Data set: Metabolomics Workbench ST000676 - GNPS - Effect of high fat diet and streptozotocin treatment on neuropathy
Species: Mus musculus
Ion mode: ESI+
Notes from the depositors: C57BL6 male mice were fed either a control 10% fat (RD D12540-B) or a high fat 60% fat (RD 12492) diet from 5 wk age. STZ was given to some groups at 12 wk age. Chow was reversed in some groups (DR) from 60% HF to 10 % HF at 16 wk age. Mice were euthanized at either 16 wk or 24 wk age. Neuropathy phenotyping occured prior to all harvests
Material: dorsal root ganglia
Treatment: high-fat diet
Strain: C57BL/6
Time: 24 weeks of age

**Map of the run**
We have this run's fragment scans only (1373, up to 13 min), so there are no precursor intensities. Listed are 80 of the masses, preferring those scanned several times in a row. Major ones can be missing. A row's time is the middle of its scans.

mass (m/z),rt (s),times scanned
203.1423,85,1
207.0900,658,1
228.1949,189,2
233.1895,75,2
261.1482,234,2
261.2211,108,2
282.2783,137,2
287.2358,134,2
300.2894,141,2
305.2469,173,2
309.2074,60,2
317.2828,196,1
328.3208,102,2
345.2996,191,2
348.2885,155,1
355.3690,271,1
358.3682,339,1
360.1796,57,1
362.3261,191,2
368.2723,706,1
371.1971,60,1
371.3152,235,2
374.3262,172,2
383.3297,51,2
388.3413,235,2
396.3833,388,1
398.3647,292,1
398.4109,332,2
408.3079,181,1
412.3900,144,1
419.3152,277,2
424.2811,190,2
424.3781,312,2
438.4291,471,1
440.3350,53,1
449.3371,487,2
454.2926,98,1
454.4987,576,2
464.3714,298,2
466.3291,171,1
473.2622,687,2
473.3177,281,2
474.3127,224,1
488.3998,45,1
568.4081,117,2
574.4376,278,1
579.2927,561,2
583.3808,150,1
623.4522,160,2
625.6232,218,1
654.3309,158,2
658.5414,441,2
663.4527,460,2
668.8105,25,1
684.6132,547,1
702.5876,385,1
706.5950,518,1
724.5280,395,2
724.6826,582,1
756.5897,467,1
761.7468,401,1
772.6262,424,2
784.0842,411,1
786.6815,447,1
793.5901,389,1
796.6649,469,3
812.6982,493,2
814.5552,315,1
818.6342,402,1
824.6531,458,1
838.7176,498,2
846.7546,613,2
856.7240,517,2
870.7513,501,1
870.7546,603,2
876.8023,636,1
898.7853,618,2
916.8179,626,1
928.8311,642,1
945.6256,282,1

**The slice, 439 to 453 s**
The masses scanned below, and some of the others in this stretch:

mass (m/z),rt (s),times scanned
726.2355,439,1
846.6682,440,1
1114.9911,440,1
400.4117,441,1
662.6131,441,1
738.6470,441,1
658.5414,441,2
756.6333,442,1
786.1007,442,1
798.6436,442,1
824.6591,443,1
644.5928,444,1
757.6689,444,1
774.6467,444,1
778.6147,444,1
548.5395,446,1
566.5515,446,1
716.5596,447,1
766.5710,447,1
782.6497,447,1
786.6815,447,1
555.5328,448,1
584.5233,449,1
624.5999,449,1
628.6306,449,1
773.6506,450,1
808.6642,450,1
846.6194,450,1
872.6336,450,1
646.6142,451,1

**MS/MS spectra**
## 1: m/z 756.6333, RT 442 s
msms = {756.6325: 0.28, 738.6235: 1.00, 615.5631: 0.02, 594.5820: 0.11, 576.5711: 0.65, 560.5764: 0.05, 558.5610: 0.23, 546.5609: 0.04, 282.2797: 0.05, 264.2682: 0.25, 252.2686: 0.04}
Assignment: C44H86NO8+; most likely C44H85NO8 as [M+H]+. No structure assigned. (p = 0.97)

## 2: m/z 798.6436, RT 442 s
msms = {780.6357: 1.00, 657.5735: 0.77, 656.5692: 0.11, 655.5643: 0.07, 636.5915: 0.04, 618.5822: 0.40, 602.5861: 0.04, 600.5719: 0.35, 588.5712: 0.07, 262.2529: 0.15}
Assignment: C46H88NO9+; most likely C46H87NO9 as [M+H]+. No structure assigned. (p = 0.97) Class: Sphingolipids.

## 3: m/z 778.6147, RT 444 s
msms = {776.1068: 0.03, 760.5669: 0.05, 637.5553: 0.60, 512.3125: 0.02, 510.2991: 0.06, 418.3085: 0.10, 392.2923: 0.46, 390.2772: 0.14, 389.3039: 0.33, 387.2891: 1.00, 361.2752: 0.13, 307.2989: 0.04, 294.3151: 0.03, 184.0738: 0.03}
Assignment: Appears at about the same time as scan 1, and together they fit one molecule, C44H85NO8, as [M+H]+ there and [M+Na]+ here. Probably HexCer 38:1;O2, C44H85NO8, as [M+Na]+. This ion alone may not settle the call. (p = 0.90)

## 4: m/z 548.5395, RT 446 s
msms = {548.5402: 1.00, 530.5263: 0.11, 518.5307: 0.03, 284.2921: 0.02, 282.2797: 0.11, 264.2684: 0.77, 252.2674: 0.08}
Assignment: Composition C36H70NO2+; not identified further. (p = 1.00) Class: Sphingolipids.

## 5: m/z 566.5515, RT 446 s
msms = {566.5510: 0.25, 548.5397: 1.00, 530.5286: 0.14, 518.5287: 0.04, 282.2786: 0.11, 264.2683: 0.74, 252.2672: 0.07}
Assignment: [M+H]+ of Cer 18:1;O2/18:0, C36H71NO3 (rule-based lipid annotation).

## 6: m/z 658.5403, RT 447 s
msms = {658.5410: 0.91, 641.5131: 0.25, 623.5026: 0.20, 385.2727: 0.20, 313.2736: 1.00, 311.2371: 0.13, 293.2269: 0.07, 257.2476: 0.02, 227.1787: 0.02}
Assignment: Lipid: DG 16:0_22:6 (C41H68O5, [M+NH4]+).

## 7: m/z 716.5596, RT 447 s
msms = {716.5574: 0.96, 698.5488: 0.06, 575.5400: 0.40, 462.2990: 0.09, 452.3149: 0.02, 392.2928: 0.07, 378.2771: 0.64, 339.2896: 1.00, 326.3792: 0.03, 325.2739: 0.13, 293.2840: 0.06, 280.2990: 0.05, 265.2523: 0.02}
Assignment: Fragment formulas: 698.5488 C40H77NO6P+, 575.5400 C38H71O3+, 462.2990 C23H45NO6P+, 339.2896 C21H39O3+, 325.2739 C20H37O3+, 293.2840 C20H37O+. C40H79NO7P+; most likely C40H78NO7P as [M+H]+. No structure assigned. (p = 1.00) Class: Glycerophospholipids.

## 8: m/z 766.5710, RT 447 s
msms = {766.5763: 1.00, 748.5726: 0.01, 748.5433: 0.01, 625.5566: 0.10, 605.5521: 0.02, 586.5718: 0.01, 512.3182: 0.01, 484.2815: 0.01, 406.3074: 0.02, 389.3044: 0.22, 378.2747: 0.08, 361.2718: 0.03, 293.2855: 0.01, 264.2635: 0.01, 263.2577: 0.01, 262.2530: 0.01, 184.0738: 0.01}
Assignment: Composition C44H81NO7P+; not identified further. (p = 0.99) Class: Glycerophospholipids.

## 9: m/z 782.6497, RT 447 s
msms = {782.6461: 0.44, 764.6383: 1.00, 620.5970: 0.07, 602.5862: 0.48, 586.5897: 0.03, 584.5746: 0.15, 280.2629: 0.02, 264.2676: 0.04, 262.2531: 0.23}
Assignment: C46H88NO8+; most likely C46H87NO8 as [M+H]+. No structure assigned. (p = 0.97)

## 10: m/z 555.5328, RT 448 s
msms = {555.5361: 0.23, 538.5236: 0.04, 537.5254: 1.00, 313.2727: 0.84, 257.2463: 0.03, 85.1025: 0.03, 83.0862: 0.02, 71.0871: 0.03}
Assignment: Assigned product ions: 537.5254 C35H69O3+, 313.2727 C19H37O3+. Composition C35H71O4+; not identified further. (p = 1.00)

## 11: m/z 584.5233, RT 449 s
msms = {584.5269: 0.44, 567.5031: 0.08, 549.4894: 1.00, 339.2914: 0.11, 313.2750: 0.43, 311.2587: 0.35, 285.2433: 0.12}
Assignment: DG 16:0_16:1, C35H66O5, [M+NH4]+; diacylglycerol by its class-specific fragments. Double-bond positions are not determined.

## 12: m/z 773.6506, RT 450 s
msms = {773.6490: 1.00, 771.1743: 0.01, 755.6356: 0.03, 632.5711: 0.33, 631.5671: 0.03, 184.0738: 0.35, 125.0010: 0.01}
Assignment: sphingomyelin; SM 39:1;O2; C44H89N2O6P; [M+H]+. Sum composition; the individual chains are not resolved.

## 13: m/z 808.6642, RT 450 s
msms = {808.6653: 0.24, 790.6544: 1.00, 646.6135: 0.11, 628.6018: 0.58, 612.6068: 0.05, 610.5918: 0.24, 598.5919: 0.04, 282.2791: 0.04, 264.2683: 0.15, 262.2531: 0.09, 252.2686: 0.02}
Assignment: Assigned product ions: 790.6544 C48H88NO7+, 628.6018 C42H78NO2+, 610.5918 C42H76NO+. C48H90NO8+; most likely C48H89NO8 as [M+H]+. No structure assigned. (p = 0.99)

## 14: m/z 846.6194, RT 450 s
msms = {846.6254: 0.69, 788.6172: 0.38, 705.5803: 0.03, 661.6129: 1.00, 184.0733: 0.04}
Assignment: Appears at about the same time as scan 13, and the two masses fit one molecule, C48H89NO8, as [M+H]+ there and [M+K]+ here. From this scan alone: Assigned ions: 788.6172 C44H87NO8P+, 661.6129 C43H81O4+. [M+H]+ of PS 40:1, C46H88NO10P (rule-based lipid annotation).

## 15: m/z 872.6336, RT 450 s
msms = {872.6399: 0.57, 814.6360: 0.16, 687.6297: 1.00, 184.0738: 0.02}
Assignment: phosphatidylserine; PS 42:2; C48H90NO10P; [M+H]+.

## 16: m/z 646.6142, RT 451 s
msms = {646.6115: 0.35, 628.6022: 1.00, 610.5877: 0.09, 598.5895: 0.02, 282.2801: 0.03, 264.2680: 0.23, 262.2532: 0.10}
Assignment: Fragment formulas: 628.6022 C42H78NO2+, 264.2680 C18H34N+, 262.2532 C18H32N+. C42H80NO3+; most likely C42H79NO3 as [M+H]+. No structure assigned. (p = 0.99)

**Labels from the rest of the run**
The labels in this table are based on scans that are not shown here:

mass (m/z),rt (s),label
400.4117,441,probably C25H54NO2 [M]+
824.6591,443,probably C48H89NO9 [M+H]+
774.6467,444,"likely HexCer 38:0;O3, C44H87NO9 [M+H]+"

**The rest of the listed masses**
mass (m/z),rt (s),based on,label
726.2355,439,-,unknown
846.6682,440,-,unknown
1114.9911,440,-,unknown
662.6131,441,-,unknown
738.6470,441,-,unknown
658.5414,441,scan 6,"DG 16:0_22:6, C41H68O5 [M+NH4]+"
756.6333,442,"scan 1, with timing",probably [M+H]+ of the molecule that gives 778.6147 (likely HexCer 38:1;O2)
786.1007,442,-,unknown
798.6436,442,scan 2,probably C46H87NO9 [M+H]+
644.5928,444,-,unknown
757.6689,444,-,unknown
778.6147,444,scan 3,"likely HexCer 38:1;O2, C44H85NO8 [M+Na]+"
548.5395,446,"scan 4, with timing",probably [M+H-H2O]+ of the molecule that gives 566.5515 (Cer 18:1;O2/18:0)
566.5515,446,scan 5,"Cer 18:1;O2/18:0, C36H71NO3 [M+H]+"
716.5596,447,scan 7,probably C40H78NO7P [M+H]+
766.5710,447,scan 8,C44H81NO7P+
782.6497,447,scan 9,probably C46H87NO8 [M+H]+
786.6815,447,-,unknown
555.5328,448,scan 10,C35H71O4+
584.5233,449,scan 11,"DG 16:0_16:1, C35H66O5 [M+NH4]+"
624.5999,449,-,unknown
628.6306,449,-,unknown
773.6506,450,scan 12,"SM 39:1;O2, C44H89N2O6P [M+H]+"
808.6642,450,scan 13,probably C48H89NO8 [M+H]+
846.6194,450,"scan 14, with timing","PS 40:1, C46H88NO10P [M+H]+, though it may just be [M+K]+ of the molecule that gives 808.6642 (C48H89NO8)"
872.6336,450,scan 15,"PS 42:2, C48H90NO10P [M+H]+"
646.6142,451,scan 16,probably C42H79NO3 [M+H]+

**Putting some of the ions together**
- At 444 s, 2 masses probably come from one molecule, likely HexCer 38:1;O2 (C44H85NO8): 778.6147 [M+Na]+ and 756.6333 [M+H]+.
- At 446 s, 2 masses probably come from one molecule, Cer 18:1;O2/18:0 (C36H71NO3): 566.5515 [M+H]+ and 548.5395 [M+H-H2O]+.